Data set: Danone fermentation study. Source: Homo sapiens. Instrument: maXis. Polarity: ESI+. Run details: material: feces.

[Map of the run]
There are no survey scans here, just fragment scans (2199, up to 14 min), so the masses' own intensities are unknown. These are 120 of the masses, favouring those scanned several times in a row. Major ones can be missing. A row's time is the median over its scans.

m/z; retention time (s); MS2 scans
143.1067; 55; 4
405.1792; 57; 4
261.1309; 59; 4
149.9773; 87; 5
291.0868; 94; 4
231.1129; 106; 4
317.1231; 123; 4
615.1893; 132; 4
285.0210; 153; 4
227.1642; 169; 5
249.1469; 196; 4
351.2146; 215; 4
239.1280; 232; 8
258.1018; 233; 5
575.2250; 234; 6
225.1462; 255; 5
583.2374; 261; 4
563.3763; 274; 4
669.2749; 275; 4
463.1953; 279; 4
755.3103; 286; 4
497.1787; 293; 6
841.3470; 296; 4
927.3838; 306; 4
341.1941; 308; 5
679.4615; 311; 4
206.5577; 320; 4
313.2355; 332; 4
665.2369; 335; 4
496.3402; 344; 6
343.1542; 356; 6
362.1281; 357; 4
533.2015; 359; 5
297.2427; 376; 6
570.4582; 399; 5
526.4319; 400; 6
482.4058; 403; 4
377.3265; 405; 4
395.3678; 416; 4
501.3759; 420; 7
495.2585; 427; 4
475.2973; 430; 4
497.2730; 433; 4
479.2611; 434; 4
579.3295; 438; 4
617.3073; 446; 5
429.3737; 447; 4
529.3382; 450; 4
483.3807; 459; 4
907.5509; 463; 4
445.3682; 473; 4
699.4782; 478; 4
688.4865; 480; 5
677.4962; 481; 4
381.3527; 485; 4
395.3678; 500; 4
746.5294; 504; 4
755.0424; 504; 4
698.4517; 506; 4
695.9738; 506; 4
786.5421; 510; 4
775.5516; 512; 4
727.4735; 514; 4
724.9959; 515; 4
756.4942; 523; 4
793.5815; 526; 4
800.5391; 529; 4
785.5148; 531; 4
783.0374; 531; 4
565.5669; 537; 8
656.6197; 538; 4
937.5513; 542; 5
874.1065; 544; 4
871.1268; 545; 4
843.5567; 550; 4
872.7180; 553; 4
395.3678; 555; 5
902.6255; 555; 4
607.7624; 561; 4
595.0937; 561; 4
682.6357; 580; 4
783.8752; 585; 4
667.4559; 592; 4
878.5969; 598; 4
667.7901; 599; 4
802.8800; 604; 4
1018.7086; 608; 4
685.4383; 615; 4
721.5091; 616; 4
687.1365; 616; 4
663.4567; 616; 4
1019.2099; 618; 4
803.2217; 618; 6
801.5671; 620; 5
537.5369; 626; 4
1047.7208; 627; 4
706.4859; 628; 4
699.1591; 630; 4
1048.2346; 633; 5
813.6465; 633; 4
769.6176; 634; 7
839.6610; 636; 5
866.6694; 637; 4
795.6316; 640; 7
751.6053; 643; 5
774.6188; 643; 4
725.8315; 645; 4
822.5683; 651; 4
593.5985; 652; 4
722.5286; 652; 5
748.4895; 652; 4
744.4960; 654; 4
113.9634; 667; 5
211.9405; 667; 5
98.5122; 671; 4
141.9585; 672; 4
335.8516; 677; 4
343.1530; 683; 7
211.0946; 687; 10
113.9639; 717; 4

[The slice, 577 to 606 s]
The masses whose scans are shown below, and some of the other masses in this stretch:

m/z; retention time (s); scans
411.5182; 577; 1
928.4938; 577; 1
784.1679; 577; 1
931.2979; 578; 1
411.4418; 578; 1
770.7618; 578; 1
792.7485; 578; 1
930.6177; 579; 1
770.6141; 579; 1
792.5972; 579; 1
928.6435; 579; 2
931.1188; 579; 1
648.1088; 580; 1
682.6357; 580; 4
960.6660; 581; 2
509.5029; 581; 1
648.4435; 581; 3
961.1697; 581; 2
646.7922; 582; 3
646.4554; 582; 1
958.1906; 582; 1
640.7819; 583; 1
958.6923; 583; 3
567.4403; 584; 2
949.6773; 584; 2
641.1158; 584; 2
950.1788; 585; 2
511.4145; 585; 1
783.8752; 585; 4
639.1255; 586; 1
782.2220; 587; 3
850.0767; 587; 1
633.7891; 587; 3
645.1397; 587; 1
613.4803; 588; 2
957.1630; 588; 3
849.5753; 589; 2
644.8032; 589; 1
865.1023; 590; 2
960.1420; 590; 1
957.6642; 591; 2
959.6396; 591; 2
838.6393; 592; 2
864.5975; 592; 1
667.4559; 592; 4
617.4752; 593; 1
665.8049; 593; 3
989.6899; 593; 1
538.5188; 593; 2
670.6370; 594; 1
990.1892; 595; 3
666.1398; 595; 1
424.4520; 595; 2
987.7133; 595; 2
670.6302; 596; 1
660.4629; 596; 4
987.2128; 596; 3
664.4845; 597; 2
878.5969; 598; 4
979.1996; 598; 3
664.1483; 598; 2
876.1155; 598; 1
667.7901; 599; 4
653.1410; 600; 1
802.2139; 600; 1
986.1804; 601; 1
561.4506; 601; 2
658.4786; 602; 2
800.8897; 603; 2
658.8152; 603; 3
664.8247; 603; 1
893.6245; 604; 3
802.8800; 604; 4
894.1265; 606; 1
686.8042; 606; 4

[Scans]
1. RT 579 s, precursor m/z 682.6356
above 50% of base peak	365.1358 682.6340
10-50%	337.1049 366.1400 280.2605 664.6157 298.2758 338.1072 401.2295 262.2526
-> Ion formula C42H84NO5+; adduct and structure open.

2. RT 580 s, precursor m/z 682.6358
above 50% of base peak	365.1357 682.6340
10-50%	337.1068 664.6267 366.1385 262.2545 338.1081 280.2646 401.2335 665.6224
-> Ion formula C42H84NO5+; adduct and structure open.

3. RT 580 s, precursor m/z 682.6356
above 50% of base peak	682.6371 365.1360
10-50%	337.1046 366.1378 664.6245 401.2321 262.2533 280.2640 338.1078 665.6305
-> Assigned ions: 664.6245 C42H82NO4+, 280.2640 C18H34NO+, 262.2533 C18H32N+. Ion formula C42H84NO5+; adduct and structure open.

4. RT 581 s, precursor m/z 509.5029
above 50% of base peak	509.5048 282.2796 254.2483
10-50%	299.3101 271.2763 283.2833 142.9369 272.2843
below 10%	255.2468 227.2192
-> [M+H]+ of C32H64N2O2; a weak lead is N-[2-(tetradecanoylamino)ethyl]hexadecanamide, CCCCCCCCCCCCCCCC(=O)NCCNC(=O)CCCCCCCCCCCCC or something close to it. This scan alone may not settle the call. (p = 0.60)

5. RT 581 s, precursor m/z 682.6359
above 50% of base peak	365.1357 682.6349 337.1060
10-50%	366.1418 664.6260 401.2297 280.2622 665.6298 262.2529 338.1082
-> Assigned product ions: 664.6260 C42H82NO4+, 280.2622 C18H34NO+, 262.2529 C18H32N+. Ion formula C42H84NO5+; adduct and structure open.

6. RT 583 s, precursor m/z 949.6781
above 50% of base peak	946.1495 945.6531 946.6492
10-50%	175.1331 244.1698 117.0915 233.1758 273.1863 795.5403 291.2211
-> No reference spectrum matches. No formula scored well. Low-mass fragments fit 117.0915 C6H13O2+.

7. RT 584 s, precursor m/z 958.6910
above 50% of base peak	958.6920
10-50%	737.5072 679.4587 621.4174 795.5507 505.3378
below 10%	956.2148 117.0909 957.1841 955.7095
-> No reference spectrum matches. No formula scored well. Low-mass fragments fit 117.0909 C6H13O2+.

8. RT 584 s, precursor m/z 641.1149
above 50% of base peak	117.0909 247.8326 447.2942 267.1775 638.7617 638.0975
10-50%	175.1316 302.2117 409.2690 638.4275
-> Best ion formula, uncertain: C30H25O16+. This scan alone may not settle the call. Much of the strong signal is not assigned to this ion.

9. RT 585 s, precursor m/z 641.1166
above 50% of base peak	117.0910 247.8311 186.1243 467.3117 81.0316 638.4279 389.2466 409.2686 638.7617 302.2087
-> Best ion formula, uncertain: C30H25O16+. This scan alone may not settle the call. Much of the strong signal is not assigned to this ion.

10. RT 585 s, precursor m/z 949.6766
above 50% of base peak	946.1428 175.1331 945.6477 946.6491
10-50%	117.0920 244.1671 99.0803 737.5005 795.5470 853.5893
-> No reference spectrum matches. No formula scored well.

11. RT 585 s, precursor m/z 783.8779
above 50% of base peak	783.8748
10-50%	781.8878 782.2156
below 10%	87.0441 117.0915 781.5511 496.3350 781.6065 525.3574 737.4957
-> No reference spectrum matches. No formula scored well. Low-mass fragments fit 117.0915 C6H13O2+, 87.0441 C4H7O2+.

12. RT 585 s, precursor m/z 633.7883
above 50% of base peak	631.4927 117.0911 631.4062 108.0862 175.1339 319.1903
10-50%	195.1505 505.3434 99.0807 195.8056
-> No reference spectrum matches. No formula scored well. Low-mass fragments fit 117.0911 C6H13O2+, 99.0807 C6H11O+.

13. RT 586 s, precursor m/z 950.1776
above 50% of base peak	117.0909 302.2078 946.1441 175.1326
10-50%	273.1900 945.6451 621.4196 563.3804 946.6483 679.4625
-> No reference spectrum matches. No formula scored well.

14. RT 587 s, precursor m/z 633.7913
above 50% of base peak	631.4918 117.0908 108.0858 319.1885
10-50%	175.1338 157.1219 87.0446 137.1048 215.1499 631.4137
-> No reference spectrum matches. No formula scored well. Low-mass fragments fit 87.0446 C4H7O2+.

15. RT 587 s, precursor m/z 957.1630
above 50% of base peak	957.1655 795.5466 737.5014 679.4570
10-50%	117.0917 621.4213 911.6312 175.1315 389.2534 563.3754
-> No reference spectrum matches. No formula scored well. Low-mass fragments fit 117.0917 C6H13O2+.

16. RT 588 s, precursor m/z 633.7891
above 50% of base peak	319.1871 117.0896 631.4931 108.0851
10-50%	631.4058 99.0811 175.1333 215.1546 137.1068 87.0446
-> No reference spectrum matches. No formula scored well. Low-mass fragments fit 137.1068 C8H13N2+, 99.0811 C6H11O+, 87.0446 C4H7O2+.

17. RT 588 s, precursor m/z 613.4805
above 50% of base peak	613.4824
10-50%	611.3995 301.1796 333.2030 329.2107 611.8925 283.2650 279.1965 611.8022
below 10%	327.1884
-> Best ion formula, uncertain: C39H65O5+. This scan alone may not settle the call.

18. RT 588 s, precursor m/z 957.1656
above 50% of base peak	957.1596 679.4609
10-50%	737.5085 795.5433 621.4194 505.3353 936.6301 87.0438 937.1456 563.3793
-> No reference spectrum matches. No formula scored well. Low-mass fragments fit 87.0438 C4H7O2+.

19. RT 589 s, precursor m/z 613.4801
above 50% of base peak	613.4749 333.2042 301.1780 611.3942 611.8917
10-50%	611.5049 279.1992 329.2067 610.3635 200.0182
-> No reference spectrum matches. No formula scored well.

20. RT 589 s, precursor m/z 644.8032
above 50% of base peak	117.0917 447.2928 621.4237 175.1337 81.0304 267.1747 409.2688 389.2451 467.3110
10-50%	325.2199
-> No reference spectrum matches. No formula scored well. Low-mass fragments fit 117.0917 C6H13O2+.

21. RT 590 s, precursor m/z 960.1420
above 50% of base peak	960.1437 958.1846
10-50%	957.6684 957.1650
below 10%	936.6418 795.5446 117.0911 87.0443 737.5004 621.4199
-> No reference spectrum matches. No formula scored well. Low-mass fragments fit 117.0911 C6H13O2+, 87.0443 C4H7O2+.

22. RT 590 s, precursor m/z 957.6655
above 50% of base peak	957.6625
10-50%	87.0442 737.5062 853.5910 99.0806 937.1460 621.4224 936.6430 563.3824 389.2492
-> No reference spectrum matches. No formula scored well. Low-mass fragments fit 99.0806 C6H11O+, 87.0442 C4H7O2+.

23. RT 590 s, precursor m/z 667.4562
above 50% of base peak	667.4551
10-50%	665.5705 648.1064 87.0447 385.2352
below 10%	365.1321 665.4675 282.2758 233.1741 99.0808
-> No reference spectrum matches. No formula scored well. Low-mass fragments fit 99.0808 C6H11O+, 87.0447 C4H7O2+.

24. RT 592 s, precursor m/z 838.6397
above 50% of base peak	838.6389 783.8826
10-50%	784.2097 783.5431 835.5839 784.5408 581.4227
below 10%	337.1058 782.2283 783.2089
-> Best ion formula, uncertain: C46H89NNaO10+. This ion alone may not settle the call. Much of the strong signal is not assigned to this ion.

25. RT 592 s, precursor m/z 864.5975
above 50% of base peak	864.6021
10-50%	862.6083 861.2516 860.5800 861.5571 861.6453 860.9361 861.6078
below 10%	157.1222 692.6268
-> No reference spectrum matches. No formula scored well. Low-mass fragments fit 157.1222 C9H17O2+.

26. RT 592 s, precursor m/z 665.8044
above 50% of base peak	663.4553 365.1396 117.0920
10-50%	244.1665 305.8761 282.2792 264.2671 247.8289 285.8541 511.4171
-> Likely inorganic or metal-containing ion. This scan alone may not settle the call. (p = 0.78)

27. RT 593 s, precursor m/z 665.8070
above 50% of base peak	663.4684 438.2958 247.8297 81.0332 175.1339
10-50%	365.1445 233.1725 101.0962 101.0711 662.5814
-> Likely inorganic or metal-containing ion. This scan alone may not settle the call. (p = 0.78)

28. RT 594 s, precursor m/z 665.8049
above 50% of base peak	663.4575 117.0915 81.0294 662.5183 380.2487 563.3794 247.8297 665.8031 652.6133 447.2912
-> Likely inorganic or metal-containing ion. This scan alone may not settle the call. (p = 0.78)

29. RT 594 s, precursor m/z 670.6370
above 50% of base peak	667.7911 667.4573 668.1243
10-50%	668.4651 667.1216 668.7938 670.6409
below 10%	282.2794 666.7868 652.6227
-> Best ion formula, uncertain: C41H84NO5+. Much of the strong signal is not assigned to this ion.

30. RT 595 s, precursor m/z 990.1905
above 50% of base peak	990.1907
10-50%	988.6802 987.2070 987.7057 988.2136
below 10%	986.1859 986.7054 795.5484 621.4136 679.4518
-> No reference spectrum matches. No formula scored well.

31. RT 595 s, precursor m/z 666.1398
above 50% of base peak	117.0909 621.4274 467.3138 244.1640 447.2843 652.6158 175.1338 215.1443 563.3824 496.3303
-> Likely inorganic or metal-containing ion. This scan alone may not settle the call. (p = 0.78)

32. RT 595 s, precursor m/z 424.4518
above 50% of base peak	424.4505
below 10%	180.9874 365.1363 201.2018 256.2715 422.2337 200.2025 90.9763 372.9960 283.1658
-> Best ion formula, uncertain: C28H58NO+. This scan alone may not settle the call.

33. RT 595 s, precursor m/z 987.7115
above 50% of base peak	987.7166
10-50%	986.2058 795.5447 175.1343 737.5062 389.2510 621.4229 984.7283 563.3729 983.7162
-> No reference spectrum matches. No formula scored well.

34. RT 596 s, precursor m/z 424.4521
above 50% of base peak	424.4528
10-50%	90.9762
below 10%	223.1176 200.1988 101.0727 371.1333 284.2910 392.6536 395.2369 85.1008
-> Best ion formula, uncertain: C28H58NO+. This scan alone may not settle the call.

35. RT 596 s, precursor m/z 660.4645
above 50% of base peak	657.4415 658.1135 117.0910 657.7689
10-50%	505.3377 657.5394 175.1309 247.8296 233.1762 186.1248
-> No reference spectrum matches. No formula scored well. Low-mass fragments fit 117.0910 C6H13O2+.

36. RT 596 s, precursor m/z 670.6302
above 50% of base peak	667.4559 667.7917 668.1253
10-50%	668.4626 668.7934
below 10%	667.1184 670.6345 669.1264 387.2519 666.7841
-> Best ion formula, uncertain: C41H84NO5+. This scan alone may not settle the call. Much of the strong signal is not assigned to this ion.

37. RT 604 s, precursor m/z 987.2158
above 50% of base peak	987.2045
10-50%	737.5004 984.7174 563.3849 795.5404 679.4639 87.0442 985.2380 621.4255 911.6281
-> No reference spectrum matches. No formula scored well. Low-mass fragments fit 87.0442 C4H7O2+.

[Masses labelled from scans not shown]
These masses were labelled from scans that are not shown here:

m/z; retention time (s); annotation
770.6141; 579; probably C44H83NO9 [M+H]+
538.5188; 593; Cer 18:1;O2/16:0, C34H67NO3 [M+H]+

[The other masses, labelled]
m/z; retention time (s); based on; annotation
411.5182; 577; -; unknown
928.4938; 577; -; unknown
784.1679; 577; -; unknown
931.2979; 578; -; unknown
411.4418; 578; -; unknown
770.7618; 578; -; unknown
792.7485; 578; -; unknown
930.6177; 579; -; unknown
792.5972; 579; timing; probably [M+Na]+ of the molecule that gives 770.6141 (C44H83NO9)
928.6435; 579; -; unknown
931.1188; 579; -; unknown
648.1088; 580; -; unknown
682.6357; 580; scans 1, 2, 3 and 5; probably C42H84NO5+
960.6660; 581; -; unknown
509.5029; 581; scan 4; tentatively N-[2-(tetradecanoylamino)ethyl]hexadecanamide or an isomer, C32H64N2O2 [M+H]+, usually a lab contaminant
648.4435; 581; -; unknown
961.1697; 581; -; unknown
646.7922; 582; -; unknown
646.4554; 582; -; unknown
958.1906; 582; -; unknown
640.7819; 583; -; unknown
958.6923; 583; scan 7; unknown
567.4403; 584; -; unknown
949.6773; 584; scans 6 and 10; unknown
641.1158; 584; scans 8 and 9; tentatively C30H25O16+ (the spectrum may be mixed)
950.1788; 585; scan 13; unknown
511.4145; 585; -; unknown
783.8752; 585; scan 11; unknown
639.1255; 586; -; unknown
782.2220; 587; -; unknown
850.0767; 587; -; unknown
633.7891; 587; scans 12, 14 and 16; unknown
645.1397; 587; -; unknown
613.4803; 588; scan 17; tentatively C39H65O5+
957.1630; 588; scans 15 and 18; unknown
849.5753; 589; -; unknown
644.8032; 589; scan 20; unknown
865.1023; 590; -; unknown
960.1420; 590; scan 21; unknown
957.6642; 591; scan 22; unknown
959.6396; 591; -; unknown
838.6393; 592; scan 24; tentatively C46H89NNaO10+ (the spectrum may be mixed)
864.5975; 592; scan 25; unknown
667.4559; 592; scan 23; unknown
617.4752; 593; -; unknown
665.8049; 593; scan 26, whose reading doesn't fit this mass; unknown
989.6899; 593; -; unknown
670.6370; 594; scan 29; tentatively C41H84NO5+ (the spectrum may be mixed)
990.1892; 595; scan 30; unknown
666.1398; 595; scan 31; probably an inorganic or metal-containing ion
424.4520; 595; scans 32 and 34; tentatively C28H58NO+
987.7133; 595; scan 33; unknown
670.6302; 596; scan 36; tentatively C41H84NO5+ (the spectrum may be mixed)
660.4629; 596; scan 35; unknown
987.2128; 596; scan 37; unknown
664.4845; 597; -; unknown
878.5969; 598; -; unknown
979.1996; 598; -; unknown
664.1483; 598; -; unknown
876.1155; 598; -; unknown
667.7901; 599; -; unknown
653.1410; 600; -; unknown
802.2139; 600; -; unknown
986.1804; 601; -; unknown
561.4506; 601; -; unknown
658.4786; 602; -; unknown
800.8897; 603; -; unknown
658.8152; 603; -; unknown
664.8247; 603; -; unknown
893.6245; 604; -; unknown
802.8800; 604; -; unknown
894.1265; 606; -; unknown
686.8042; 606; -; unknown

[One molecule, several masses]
- At 579 s, 2 masses probably come from one molecule, C44H83NO9: 770.6141 [M+H]+ and 792.5972 [M+Na]+.